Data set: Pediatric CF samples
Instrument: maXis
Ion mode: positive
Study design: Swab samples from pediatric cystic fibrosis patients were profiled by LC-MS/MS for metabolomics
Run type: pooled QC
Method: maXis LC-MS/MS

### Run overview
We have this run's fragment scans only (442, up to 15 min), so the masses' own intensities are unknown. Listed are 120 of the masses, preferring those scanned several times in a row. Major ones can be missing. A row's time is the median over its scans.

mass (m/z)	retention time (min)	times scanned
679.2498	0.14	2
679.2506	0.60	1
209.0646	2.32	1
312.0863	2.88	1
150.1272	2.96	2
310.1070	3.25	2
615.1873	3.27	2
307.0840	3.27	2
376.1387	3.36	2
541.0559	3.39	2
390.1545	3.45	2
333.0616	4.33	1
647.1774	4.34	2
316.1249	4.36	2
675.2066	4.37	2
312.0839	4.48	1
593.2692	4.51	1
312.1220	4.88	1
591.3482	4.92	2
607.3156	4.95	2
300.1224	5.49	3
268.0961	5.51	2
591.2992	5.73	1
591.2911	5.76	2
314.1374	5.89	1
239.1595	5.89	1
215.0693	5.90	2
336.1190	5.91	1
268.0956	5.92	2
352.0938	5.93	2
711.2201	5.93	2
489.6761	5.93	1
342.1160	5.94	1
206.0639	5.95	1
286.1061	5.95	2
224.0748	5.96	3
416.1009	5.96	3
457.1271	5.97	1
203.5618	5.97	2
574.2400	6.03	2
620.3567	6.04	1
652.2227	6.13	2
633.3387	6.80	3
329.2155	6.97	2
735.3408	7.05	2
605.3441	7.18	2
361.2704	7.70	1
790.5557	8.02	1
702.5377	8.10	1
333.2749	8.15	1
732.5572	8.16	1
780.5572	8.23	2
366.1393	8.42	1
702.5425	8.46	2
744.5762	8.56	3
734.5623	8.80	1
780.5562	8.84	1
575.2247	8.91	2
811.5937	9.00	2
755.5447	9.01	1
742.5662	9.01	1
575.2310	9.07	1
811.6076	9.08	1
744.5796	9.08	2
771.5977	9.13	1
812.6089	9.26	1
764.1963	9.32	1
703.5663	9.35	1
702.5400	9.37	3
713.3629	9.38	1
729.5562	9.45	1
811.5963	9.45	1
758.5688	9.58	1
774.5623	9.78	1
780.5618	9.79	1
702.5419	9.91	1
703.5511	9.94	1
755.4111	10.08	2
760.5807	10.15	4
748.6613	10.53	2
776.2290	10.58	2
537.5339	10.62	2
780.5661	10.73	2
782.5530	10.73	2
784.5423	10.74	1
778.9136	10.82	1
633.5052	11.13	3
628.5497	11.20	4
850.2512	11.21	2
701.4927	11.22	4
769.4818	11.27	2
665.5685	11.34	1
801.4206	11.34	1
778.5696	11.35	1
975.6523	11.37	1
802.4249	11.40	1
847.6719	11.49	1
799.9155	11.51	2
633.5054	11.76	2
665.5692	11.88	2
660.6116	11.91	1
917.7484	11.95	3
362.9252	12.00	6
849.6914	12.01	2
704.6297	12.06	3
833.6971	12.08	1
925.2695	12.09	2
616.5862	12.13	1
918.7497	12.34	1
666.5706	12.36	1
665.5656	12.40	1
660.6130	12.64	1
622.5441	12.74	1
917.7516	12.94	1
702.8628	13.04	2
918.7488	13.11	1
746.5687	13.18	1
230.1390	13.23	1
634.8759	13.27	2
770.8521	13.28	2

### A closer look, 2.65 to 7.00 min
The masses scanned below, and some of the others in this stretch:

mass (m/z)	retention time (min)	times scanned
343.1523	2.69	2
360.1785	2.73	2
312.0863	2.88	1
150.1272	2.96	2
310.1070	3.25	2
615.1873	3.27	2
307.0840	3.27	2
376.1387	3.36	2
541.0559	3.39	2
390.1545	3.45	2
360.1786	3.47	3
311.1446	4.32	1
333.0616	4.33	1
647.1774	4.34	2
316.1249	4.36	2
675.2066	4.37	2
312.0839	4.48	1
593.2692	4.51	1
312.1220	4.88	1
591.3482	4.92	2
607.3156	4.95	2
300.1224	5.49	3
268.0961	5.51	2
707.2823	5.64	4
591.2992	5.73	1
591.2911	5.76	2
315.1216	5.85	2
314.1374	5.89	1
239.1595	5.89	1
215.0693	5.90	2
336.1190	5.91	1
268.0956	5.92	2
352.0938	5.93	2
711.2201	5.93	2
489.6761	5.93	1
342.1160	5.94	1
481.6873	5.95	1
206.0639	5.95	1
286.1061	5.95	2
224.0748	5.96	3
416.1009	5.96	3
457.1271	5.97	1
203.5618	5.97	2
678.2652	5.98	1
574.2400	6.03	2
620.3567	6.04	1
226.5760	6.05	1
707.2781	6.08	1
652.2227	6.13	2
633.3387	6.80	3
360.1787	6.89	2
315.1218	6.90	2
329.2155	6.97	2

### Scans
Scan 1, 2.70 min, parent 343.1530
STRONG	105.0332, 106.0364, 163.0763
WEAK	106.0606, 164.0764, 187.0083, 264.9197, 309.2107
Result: Tentatively Di(propylene glycol) dibenzoate, CC(COCC(C)OC(=O)c1ccccc1)OC(=O)c1ccccc1 or a related isomer (C20H22O5, [M+H]+). A better scan would help confirm this.
Ranked candidates for C20H22O5 [M+H]+: Di(propylene glycol) dibenzoate, CC(COCC(C)OC(=O)c1ccccc1)OC(=O)c1ccccc1: 0.39 | 3-(2-benzoyloxypropoxy)propyl benzoate, CC(COCCCOC(=O)c1ccccc1)OC(=O)c1ccccc1: 0.10 | 2-(2-benzoyloxypropoxy)propyl benzoate, CC(COC(=O)c1ccccc1)OCC(C)OC(=O)c1ccccc1: 0.07 | something else: 0.44
Annotated peaks: 105.0332 C7H5O+

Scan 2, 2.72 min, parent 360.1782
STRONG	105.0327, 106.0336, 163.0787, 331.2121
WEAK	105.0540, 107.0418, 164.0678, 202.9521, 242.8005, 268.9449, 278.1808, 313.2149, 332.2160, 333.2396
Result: The ion is C20H26NO5+. A better scan would help confirm this.
Annotated peaks: 105.0327 C7H5O+ | 105.0540 C4H9O3+

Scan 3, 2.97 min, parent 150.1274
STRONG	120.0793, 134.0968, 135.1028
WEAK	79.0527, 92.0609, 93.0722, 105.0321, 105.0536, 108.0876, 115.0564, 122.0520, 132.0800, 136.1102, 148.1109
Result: The ion is C10H16N+. A better scan would help confirm this.

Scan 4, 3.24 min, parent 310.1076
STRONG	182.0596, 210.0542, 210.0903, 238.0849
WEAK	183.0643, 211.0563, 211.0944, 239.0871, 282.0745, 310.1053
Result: Ion formula probably C18H16NO4+.
Annotated peaks: 182.0596 C12H8NO+ (loss of C6H8O3) | 210.0542 C13H8NO2+ (loss of C5H8O2) | 210.0903 C14H12NO+ (loss of C4H4O3) | 238.0849 C15H12NO2+ (loss of C3H4O2) | 282.0745 C16H12NO4+ (loss of C2H4) | 310.1053 C18H16NO4+ precursor

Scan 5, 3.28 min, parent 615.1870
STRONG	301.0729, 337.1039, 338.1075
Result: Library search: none. Formula: undetermined.

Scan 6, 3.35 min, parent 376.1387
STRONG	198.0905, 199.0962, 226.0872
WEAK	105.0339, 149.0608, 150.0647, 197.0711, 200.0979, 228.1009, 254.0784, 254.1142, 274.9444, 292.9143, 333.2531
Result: Ion formula probably C19H22NO7+.
Annotated peaks: 105.0339 C7H5O+ | 198.0905 C13H12NO+ (loss of C6H10O6) | 228.1009 C14H14NO2+ (loss of C5H8O5)

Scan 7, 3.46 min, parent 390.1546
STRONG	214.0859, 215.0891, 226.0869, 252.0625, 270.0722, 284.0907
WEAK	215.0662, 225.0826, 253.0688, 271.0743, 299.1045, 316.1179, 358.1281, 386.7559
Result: Likely formula C20H23NO7 ([M+H]+, ion C20H24NO7+).
Annotated peaks: 214.0859 C13H12NO2+ (loss of C7H12O5) | 252.0625 C12H12O6+• | 270.0722 C12H14O7+• | 284.0907 C16H14NO4+ (loss of C4H10O3) | 316.1179 C17H18NO5+ (loss of C3H6O2) | 358.1281 C19H20NO6+ (loss of CH4O)

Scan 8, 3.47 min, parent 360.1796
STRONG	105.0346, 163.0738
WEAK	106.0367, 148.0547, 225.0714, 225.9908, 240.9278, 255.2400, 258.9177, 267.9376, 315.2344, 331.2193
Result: The ion is C20H26NO5+. A better scan would help confirm this.

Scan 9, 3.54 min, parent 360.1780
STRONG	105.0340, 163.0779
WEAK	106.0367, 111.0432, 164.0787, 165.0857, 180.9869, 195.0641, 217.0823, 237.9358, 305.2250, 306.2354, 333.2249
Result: Ion formula probably C20H26NO5+. A better scan would help confirm this.
Annotated peaks: 105.0340 C7H5O+ | 111.0432 C6H7O2+ | 195.0641 C10H11O4+ (loss of C10H15NO)

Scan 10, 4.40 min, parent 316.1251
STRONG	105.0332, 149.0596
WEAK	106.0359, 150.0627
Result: Tentatively Diethylene glycol dibenzoate, O=C(OCCOCCOC(=O)c1ccccc1)c1ccccc1 or a related isomer (C18H18O5, [M+H]+). The selected precursor is its M+1 isotope peak.

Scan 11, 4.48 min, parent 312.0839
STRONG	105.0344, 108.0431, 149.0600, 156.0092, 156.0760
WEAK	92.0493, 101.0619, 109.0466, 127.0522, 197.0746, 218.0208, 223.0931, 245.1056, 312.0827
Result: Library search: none. Tentative formulas, best first: C15H13F3NO3+ 0.13. Fragments with one fitting formula: 156.0760 C6H10N3O2+, 92.0493 C6H6N+.

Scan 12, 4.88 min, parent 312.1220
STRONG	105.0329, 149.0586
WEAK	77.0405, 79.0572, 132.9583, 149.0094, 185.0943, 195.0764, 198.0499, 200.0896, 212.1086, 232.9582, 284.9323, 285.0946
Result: Ion formula probably C18H18NO4+.
Annotated peaks: 105.0329 C7H5O+ | 149.0586 C9H9O2+ (loss of C9H9NO2)

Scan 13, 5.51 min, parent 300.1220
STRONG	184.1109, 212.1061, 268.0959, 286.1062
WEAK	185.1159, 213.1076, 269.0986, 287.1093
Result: Likely formula C17H17NO4 ([M+H]+, ion C17H18NO4+). Class: Coumarins and derivatives.
Ranked candidates for C17H17NO4 [M+H]+: COC(=O)c1cc2cc3c4c(c2oc1=O)CCCN4CCC3 (in silico): 0.20 | something else: 0.80
Annotated peaks: 184.1109 C13H14N+ (loss of C4H4O4) | 212.1061 C14H14NO+ (loss of C3H4O3) | 268.0959 C16H14NO3+ (loss of CH4O) | 286.1062 C16H16NO4+ (loss of CH2)

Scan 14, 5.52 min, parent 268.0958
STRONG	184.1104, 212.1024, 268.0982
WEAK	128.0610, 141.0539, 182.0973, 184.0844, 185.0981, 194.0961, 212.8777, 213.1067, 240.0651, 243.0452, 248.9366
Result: Ion formula probably C16H14NO3+. A better scan would help confirm this.

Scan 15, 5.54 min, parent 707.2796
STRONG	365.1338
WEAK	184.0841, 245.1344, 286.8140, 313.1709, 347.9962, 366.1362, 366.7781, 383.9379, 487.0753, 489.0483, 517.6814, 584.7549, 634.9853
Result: Ion formula probably C40H44NaO10+.
Annotated peaks: 245.1344 C10H22NaO5+ | 365.1338 C20H22NaO5+

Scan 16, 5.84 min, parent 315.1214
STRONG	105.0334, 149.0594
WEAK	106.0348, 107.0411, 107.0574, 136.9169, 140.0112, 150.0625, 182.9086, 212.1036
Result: Tentatively Diethylene glycol dibenzoate, O=C(OCCOCCOC(=O)c1ccccc1)c1ccccc1 (C18H18O5, [M+H]+). Class: Benzene and substituted derivatives. A better scan would help confirm this.
Ranked candidates for C18H18O5 [M+H]+: Diethylene glycol dibenzoate, O=C(OCCOCCOC(=O)c1ccccc1)c1ccccc1: 0.68 | something else: 0.32
Annotated peaks: 105.0334 C7H5O+ | 149.0594 C9H9O2+ (loss of C9H10O3)

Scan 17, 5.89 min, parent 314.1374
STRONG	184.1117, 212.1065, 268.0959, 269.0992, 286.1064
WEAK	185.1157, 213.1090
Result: Likely Coumarin 314, CCOC(=O)c1cc2cc3c4c(c2oc1=O)CCCN4CCC3 (C18H19NO4, [M+H]+). Class: Coumarins and derivatives.
Ranked candidates for C18H19NO4 [M+H]+: Coumarin 314, CCOC(=O)c1cc2cc3c4c(c2oc1=O)CCCN4CCC3: 0.88 | something else: 0.12
Annotated peaks: 184.1117 C13H14N+ (loss of C5H6O4) | 212.1065 C14H14NO+ (loss of C4H6O3) | 268.0959 C16H14NO3+ (loss of C2H6O) | 286.1064 C16H16NO4+ (loss of C2H4)

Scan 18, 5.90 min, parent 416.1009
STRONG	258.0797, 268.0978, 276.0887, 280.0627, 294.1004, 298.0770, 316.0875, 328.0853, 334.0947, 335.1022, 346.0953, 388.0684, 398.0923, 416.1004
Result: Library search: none. Formula: undetermined. Neutral losses: C2H4 to 388.0684.

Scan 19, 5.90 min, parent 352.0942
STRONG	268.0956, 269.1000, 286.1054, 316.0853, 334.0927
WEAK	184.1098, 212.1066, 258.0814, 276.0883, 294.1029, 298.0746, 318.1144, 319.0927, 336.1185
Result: Elutes with scan 17, and the two masses fit one molecule, C18H19NO4, as [M+H]+ there and [M+K]+ here. Likely Coumarin 314, CCOC(=O)c1cc2cc3c4c(c2oc1=O)CCCN4CCC3 (C18H19NO4, [M+K]+). Class: Coumarins and derivatives.
Ranked candidates for C18H19NO4 [M+K]+: Coumarin 314, CCOC(=O)c1cc2cc3c4c(c2oc1=O)CCCN4CCC3: 0.84 | something else: 0.16
Annotated peaks: 212.1066 C14H14NO+ (loss of C4H5KO3) | 268.0956 C16H14NO3+ (*C(=O)c1cc2cc3c4c(c2oc1=O)CCCN4CCC3) | 286.1054 C16H16NO4+ (*OC(=O)c1cc2cc3c4c(c2oc1=O)CCCN4CCC3)

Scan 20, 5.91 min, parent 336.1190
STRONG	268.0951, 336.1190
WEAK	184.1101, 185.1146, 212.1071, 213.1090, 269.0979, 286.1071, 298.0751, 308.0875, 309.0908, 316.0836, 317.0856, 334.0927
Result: Elutes with scan 17, and together they fit one molecule, C18H19NO4, as [M+H]+ there and [M+Na]+ here. Coumarin 314, CCOC(=O)c1cc2cc3c4c(c2oc1=O)CCCN4CCC3; C18H19NO4, [M+Na]+. No standard was run. Class: Coumarins and derivatives.
Ranked candidates for C18H19NO4 [M+Na]+: Coumarin 314, CCOC(=O)c1cc2cc3c4c(c2oc1=O)CCCN4CCC3: 0.91 | something else: 0.09
Annotated peaks: 184.1101 C11H15NNa+ (loss of C7H4O4) | 212.1071 C14H14NO+ (loss of C4H5NaO3) | 286.1071 C16H16NO4+ (*OC(=O)c1cc2cc3c4c(c2oc1=O)CCCN4CCC3) | 308.0875 C16H15NNaO4+ (loss of C2H4) | 336.1190 C18H19NNaO4+ precursor

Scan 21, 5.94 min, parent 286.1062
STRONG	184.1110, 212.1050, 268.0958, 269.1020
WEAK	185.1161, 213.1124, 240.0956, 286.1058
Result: The ion is C16H16NO4+. This ion alone may not settle the call.
Annotated peaks: 184.1110 C13H14N+ (loss of C3H2O4) | 268.0958 C16H14NO3+ (loss of H2O) | 286.1058 C16H16NO4+ precursor

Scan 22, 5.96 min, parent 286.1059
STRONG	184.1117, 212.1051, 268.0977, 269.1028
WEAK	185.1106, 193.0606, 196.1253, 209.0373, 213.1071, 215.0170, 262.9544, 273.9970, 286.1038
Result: Ion formula probably C16H16NO4+. This ion alone may not settle the call.

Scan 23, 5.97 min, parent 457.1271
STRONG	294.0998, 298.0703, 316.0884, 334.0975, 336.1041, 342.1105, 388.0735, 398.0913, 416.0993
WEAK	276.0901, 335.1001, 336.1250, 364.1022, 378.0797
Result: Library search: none. Formula: undetermined.

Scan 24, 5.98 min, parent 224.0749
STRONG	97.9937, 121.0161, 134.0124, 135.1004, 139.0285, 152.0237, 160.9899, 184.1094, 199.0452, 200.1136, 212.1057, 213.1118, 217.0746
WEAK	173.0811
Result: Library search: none. Formula: undetermined.

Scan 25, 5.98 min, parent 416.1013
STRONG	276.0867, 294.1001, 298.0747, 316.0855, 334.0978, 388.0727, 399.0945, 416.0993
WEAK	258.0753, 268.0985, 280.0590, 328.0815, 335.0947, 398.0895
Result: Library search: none. Formula: undetermined. Neutral losses: H2O to 398.0895.

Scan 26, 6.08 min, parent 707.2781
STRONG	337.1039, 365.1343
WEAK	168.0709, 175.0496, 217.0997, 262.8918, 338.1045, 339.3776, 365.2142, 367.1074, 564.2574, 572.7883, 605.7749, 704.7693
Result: Ion formula probably C40H44NaO10+. A better scan would help confirm this.
Annotated peaks: 217.0997 C17H13+ | 337.1039 C18H18NaO5+ | 365.1343 C20H22NaO5+ | 365.2142 C17H33O8+ | 367.1074 C26H16NaO+

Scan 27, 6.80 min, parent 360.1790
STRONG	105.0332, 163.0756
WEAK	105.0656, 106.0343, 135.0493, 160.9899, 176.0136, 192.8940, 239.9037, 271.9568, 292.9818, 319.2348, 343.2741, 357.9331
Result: Tentatively Di(propylene glycol) dibenzoate, CC(COCC(C)OC(=O)c1ccccc1)OC(=O)c1ccccc1 or a related isomer (C20H22O5, [M+NH4]+). Class: Benzene and substituted derivatives. A better scan would help confirm this.
Ranked candidates for C20H22O5 [M+NH4]+: Di(propylene glycol) dibenzoate, CC(COCC(C)OC(=O)c1ccccc1)OC(=O)c1ccccc1: 0.42 | 2-(2-benzoyloxypropoxy)propyl benzoate, CC(COC(=O)c1ccccc1)OCC(C)OC(=O)c1ccccc1: 0.14 | 2-(1-benzoyloxypropan-2-yloxy)propyl benzoate, CC(COC(=O)c1ccccc1)OC(C)COC(=O)c1ccccc1: 0.09 | 3-(3-benzoyloxypropoxy)propyl benzoate, O=C(OCCCOCCCOC(=O)c1ccccc1)c1ccccc1: 0.07 | something else: 0.28
Annotated peaks: 105.0332 C7H5O+ | 163.0756 C10H11O2+ (loss of C10H15NO3)

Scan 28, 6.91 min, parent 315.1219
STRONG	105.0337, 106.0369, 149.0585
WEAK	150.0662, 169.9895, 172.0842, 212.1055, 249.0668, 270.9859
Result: Tentatively Diethylene glycol dibenzoate, O=C(OCCOCCOC(=O)c1ccccc1)c1ccccc1 (C18H18O5, [M+H]+). Class: Benzene and substituted derivatives. A better scan would help confirm this.
Ranked candidates for C18H18O5 [M+H]+: Diethylene glycol dibenzoate, O=C(OCCOCCOC(=O)c1ccccc1)c1ccccc1: 0.68 | something else: 0.32
Annotated peaks: 105.0337 C7H5O+ | 149.0585 C9H9O2+ (loss of C9H10O3) | 150.0662 C9H10O2+•

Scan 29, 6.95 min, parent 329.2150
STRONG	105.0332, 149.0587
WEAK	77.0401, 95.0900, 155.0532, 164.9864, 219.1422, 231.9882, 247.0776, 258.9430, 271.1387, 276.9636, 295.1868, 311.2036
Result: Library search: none. Tentative formulas, best first: C18H33O3S+ 0.11.

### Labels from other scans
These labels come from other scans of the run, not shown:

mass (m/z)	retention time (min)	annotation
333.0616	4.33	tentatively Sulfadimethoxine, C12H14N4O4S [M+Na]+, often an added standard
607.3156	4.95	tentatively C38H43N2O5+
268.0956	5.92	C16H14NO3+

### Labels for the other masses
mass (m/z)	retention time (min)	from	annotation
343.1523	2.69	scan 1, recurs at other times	tentatively Di(propylene glycol) dibenzoate or an isomer, C20H22O5 [M+H]+, usually a lab contaminant (perhaps background, or a peak's tail)
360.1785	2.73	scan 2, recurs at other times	probably C20H26NO5+ (perhaps background, or a peak's tail)
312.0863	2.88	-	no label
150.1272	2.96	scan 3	probably C10H16N+
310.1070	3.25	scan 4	tentatively C18H16NO4+
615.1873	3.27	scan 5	no label
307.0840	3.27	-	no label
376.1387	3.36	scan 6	tentatively C19H22NO7+
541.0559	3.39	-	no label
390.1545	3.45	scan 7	probably C20H23NO7 [M+H]+
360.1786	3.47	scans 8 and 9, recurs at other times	probably C20H26NO5+ (perhaps background, or a peak's tail)
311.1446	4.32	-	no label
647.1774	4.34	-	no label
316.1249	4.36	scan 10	perhaps an isotope peak of C18H19O5+
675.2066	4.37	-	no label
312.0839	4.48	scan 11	no label
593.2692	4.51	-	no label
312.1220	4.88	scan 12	tentatively C18H18NO4+
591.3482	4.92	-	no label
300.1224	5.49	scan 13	probably C17H17NO4 [M+H]+
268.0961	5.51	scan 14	tentatively C16H14NO3+
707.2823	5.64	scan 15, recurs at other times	tentatively C40H44NaO10+ (perhaps background, or a peak's tail)
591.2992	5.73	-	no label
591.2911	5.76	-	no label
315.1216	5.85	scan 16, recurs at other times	tentatively Diethylene glycol dibenzoate, C18H18O5 [M+H]+, usually a lab contaminant (perhaps background, or a peak's tail)
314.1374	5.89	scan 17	likely Coumarin 314, C18H19NO4 [M+H]+, usually a lab contaminant
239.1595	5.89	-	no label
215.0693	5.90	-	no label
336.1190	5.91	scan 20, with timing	probably [M+Na]+ of the molecule that gives 314.1374 (likely Coumarin 314), usually a lab contaminant
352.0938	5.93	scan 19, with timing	probably [M+K]+ of the molecule that gives 314.1374 (likely Coumarin 314), usually a lab contaminant
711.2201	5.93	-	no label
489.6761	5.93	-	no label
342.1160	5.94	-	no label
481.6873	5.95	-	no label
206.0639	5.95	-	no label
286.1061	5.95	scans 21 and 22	probably C16H16NO4+
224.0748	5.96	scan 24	no label
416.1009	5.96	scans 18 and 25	no label
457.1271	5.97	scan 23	no label
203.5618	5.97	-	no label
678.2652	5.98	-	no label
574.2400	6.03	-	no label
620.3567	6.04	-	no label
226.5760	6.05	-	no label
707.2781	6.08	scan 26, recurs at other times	tentatively C40H44NaO10+ (perhaps background, or a peak's tail)
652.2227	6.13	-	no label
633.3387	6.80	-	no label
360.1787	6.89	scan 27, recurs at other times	tentatively Di(propylene glycol) dibenzoate or an isomer, C20H22O5 [M+NH4]+, usually a lab contaminant (perhaps background, or a peak's tail)
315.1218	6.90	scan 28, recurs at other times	tentatively Diethylene glycol dibenzoate, C18H18O5 [M+H]+, usually a lab contaminant (perhaps background, or a peak's tail)
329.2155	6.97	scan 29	no label

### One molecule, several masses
- At 5.89 min, 3 masses probably come from one molecule, likely Coumarin 314 (C18H19NO4), usually a lab contaminant: 314.1374 [M+H]+, 336.1190 [M+Na]+ and 352.0938 [M+K]+.